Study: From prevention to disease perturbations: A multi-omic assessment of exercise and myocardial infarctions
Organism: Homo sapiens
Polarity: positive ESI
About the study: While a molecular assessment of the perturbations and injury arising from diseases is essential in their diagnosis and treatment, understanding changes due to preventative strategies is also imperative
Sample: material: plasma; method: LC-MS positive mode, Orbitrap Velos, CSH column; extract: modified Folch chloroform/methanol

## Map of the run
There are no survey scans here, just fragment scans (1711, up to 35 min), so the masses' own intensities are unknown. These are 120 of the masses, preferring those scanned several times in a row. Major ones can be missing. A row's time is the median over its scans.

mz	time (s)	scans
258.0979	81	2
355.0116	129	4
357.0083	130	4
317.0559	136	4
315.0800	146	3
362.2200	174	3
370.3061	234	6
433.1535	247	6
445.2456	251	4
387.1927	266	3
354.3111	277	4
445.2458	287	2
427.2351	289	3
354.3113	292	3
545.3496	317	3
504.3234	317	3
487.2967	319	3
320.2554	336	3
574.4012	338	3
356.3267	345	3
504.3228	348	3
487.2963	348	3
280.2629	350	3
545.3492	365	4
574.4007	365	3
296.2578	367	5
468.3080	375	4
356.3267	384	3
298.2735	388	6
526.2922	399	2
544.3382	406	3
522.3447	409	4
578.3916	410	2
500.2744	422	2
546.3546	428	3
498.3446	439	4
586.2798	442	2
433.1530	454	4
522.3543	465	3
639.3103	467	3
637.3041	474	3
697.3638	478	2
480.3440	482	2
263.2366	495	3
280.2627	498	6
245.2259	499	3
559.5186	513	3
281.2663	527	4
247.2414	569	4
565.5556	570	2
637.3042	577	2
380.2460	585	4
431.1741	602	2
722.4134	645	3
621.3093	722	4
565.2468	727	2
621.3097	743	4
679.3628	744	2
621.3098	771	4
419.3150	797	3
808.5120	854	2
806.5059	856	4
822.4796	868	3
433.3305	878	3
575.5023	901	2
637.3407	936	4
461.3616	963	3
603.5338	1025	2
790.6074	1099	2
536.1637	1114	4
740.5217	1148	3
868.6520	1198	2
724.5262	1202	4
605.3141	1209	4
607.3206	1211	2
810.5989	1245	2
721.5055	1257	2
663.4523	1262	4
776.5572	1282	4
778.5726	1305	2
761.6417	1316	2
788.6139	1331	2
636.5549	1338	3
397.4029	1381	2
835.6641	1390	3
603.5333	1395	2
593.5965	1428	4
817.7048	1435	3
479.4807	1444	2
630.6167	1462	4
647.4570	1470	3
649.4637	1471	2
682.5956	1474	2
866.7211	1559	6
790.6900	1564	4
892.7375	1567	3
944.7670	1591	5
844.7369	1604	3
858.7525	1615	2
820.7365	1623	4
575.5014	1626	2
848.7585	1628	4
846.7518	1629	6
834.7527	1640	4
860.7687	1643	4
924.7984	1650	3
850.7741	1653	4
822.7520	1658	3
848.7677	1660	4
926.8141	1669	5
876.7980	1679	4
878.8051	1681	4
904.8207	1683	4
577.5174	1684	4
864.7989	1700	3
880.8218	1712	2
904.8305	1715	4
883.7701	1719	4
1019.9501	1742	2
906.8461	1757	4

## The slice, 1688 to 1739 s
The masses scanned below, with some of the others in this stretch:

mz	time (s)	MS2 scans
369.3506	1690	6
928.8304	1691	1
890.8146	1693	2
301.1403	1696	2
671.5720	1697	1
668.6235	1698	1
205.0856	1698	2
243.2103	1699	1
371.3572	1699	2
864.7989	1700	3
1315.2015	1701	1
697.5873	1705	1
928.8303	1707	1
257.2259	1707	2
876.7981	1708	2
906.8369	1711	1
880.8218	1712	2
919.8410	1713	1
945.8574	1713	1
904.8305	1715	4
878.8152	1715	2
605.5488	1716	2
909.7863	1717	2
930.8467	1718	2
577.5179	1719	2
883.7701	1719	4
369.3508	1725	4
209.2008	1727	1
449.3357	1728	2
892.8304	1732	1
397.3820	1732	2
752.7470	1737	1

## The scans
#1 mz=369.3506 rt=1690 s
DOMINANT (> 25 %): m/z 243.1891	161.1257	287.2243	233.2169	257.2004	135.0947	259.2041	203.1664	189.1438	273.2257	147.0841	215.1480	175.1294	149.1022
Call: Composition C27H45+; not identified further. This scan alone may not settle the call. Much of the strong signal is not assigned to this ion.

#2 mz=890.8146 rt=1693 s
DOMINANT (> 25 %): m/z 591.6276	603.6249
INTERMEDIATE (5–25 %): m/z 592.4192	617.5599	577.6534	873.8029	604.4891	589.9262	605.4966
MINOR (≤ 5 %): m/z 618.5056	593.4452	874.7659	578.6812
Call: Ion formula probably C56H108NO6+.

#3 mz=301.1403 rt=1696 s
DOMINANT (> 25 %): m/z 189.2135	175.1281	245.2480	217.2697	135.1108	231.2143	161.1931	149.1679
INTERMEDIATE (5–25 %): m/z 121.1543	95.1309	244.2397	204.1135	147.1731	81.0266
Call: Ion formula probably C16H22NaO4+. This scan alone may not settle the call.

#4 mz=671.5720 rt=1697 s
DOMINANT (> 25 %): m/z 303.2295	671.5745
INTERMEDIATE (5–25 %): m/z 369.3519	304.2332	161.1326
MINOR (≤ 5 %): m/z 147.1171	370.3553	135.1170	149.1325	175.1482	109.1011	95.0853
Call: A weak lead: CE 18:2, C45H76O2, [M+Na]+. (p = 0.57).
Fragment ions: m/z 147.1171 C11H15+; m/z 161.1326 C12H17+; m/z 303.2295 C18H32NaO2+; m/z 369.3519 C27H45+; m/z 671.5745 C45H76NaO2+ (precursor)

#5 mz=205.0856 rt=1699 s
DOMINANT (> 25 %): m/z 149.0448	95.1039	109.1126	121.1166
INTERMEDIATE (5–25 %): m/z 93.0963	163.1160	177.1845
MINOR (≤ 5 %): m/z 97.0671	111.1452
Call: Composition C12H13O3+; not identified further. This scan alone may not settle the call. Much of the strong signal is not assigned to this ion.

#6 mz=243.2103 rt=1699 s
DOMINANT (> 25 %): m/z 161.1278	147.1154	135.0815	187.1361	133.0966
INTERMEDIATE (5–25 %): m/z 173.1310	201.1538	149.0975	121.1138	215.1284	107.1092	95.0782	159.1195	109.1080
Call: Composition C18H27+; not identified further. This scan alone may not settle the call. Much of the strong signal is not assigned to this ion.

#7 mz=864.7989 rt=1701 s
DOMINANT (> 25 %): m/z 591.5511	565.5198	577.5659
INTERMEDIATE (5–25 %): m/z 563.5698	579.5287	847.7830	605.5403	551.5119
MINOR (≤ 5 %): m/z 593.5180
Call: Ion formula probably C54H106NO6+.

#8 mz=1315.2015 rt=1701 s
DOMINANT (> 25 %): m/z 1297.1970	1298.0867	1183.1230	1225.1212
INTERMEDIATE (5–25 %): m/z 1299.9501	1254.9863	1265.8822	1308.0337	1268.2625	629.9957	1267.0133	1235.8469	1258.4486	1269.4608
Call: Ion formula probably C90H156NO4+. Another ion of the same compound would help confirm this.

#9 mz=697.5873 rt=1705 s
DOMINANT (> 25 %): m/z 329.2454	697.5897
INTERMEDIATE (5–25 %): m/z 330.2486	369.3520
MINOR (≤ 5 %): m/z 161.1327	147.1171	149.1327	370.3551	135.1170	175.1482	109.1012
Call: Likely formula C47H78O2 ([M+Na]+, ion C47H78NaO2+). (p = 0.95). Class: Steroids and steroid derivatives.
Fragment ions: m/z 161.1327 C12H17+; m/z 329.2454 C20H34NaO2+; m/z 369.3520 C27H45+; m/z 697.5897 C47H78NaO2+ (precursor)

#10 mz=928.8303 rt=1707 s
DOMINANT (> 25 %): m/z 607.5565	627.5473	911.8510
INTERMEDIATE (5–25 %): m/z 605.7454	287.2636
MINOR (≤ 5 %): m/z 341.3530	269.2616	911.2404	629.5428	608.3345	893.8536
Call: Composition C59H110NO6+; not identified further.

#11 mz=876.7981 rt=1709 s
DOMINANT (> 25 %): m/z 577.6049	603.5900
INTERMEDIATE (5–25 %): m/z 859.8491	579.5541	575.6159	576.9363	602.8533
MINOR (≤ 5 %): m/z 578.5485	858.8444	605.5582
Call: Ion formula probably C55H106NO6+. This scan alone may not settle the call.

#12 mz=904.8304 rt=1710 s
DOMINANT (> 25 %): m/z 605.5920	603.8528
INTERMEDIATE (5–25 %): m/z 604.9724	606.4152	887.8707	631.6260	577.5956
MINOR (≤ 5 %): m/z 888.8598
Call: Ion formula probably C57H110NO6+.

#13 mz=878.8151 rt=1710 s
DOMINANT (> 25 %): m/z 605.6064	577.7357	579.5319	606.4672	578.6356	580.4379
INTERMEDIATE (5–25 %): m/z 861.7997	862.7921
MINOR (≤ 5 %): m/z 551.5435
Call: Ion formula probably C55H108NO6+.

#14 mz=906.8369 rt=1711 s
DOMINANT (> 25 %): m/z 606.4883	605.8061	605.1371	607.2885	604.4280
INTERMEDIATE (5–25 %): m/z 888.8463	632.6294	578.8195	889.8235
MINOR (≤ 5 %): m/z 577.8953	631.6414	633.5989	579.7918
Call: Ion formula probably C57H110NO6+. The selected precursor is its M+2 isotope peak.

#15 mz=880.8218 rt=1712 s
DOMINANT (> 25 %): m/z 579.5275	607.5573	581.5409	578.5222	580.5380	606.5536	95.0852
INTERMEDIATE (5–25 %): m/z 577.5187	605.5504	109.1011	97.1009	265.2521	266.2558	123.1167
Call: Composition C55H108NO6+; not identified further. The selected precursor is its M+2 isotope peak.

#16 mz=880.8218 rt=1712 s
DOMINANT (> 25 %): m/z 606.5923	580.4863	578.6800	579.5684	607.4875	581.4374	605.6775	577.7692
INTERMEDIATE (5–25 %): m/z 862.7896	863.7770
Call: Ion formula probably C55H108NO6+. The selected precursor is its M+2 isotope peak.

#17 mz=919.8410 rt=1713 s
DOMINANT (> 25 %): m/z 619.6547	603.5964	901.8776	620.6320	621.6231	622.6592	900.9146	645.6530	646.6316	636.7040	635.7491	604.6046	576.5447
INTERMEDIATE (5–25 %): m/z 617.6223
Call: Ion formula probably C57H111N2O6+. This scan alone may not settle the call.

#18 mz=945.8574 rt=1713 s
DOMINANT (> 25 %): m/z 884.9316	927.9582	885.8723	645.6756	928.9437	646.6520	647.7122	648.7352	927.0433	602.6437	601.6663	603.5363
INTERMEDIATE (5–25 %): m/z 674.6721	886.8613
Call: Ion formula probably C59H113N2O6+. Another ion of the same compound would help confirm this.

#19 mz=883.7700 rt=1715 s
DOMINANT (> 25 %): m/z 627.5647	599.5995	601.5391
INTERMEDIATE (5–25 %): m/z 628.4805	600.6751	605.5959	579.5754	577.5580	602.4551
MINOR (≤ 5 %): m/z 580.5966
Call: Composition C55H104NaO6+; not identified further. This scan alone may not settle the call.

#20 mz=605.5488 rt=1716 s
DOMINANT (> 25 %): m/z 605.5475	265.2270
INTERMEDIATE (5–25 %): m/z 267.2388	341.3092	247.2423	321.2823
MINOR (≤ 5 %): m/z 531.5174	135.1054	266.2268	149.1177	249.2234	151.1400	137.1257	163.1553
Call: Ion formula probably C39H73O4+.

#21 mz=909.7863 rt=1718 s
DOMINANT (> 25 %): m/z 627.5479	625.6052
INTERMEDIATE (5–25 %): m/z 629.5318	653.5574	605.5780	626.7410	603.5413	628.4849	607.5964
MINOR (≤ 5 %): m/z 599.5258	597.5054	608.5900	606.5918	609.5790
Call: Composition C57H106NaO6+; not identified further. This scan alone may not settle the call.

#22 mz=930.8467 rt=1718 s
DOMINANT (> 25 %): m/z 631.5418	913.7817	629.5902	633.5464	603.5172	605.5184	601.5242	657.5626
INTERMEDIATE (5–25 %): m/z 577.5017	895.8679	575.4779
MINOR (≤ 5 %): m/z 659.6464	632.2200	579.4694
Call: Composition C59H112NO6+; not identified further.

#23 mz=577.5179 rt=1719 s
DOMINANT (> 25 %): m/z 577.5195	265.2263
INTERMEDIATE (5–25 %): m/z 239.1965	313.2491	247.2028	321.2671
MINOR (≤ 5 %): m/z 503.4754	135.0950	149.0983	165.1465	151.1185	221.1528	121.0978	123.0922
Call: Composition C37H69O4+; not identified further. This scan alone may not settle the call.

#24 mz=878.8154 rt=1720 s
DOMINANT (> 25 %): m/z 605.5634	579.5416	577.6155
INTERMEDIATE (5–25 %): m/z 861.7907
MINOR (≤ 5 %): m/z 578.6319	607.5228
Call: Composition C55H108NO6+; not identified further.

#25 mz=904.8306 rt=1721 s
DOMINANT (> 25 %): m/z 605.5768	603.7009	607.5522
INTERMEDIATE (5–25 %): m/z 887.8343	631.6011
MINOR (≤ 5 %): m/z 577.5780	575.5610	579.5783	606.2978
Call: Ion formula probably C57H110NO6+.

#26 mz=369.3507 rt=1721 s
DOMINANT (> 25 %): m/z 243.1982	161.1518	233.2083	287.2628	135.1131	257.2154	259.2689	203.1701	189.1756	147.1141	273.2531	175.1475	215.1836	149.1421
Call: Ion formula probably C27H45+. This scan alone may not settle the call. Much of the strong signal is not assigned to this ion.

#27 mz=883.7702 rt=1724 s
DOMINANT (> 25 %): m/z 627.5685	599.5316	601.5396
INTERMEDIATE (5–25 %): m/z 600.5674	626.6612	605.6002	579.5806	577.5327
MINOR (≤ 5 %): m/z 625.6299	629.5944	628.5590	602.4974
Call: Likely formula C55H104O6 ([M+Na]+, ion C55H104NaO6+). (p = 0.92). Class: Glycerolipids. This scan alone may not settle the call.
Fragment ions: m/z 577.5327 C39H70NaO+; m/z 601.5396 C36H73O6+

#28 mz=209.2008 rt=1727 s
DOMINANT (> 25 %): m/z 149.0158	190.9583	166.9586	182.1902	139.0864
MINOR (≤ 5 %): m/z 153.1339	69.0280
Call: Composition C13H25N2+; not identified further. This scan alone may not settle the call. Much of the strong signal is not assigned to this ion.

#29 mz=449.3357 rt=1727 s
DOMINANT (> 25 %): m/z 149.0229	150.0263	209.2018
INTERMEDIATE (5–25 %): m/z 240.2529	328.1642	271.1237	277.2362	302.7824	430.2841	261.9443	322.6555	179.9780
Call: Ion formula probably C26H45N2O4+.

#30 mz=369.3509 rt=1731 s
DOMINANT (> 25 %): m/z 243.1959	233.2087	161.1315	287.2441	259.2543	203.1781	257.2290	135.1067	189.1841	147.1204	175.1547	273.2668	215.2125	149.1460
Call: Ion formula probably C27H45+. This scan alone may not settle the call. Much of the strong signal is not assigned to this ion.

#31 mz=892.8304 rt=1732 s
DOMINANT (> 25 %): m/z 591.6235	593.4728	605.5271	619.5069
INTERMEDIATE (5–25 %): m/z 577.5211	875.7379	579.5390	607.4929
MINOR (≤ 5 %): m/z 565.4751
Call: Ion formula probably C56H110NO6+. Much of the strong signal is not assigned to this ion.

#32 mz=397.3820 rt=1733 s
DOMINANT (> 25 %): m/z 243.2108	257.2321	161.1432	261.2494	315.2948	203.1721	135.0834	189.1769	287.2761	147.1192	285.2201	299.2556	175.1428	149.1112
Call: Ion formula probably C29H49+. Much of the strong signal is not assigned to this ion.

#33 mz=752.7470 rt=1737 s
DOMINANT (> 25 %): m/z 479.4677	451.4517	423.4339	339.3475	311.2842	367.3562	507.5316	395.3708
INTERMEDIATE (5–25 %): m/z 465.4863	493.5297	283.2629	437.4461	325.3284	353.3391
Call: Ion formula probably C48H98NO4+.

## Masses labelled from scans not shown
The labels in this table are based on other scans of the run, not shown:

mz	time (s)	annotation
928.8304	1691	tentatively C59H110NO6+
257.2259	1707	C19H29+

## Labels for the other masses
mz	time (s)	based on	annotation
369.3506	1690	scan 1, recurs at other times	probably C27H45+ (the spectrum may be mixed) (perhaps background, or a peak's tail)
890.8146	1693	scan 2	tentatively C56H108NO6+
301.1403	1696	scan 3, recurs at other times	tentatively C16H22NaO4+ (perhaps background, or a peak's tail)
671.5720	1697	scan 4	tentatively CE 18:2, C45H76O2 [M+Na]+
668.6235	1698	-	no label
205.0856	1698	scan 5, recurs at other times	probably C12H13O3+ (the spectrum may be mixed) (perhaps background, or a peak's tail)
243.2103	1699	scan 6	probably C18H27+ (the spectrum may be mixed)
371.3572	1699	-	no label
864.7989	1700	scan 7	tentatively C54H106NO6+
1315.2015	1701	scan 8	tentatively C90H156NO4+
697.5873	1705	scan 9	probably C47H78O2 [M+Na]+
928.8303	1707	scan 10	probably C59H110NO6+
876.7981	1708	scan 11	tentatively C55H106NO6+
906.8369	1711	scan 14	perhaps an isotope peak of C57H110NO6+
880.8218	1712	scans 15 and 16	perhaps an isotope peak of C55H108NO6+
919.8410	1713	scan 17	tentatively C57H111N2O6+
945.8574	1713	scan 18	tentatively C59H113N2O6+
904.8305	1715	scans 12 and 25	tentatively C57H110NO6+
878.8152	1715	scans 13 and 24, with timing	probably [M+NH4]+ of the molecule that gives 883.7701 (C55H104O6)
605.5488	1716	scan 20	tentatively C39H73O4+
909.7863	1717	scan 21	probably C57H106NaO6+
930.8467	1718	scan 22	probably C59H112NO6+
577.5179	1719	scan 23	probably C37H69O4+
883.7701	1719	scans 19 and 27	probably C55H104O6 [M+Na]+
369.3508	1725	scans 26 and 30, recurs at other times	tentatively C27H45+ (the spectrum may be mixed) (perhaps background, or a peak's tail)
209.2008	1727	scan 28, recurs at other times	probably C13H25N2+ (the spectrum may be mixed) (perhaps background, or a peak's tail)
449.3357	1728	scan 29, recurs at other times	tentatively C26H45N2O4+ (perhaps background, or a peak's tail)
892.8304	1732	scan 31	tentatively C56H110NO6+ (the spectrum may be mixed)
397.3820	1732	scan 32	tentatively C29H49+ (the spectrum may be mixed)
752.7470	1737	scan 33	tentatively C48H98NO4+

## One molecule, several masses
- At 1719 s, 2 masses probably come from one molecule, C55H104O6: 883.7701 [M+Na]+ and 878.8152 [M+NH4]+.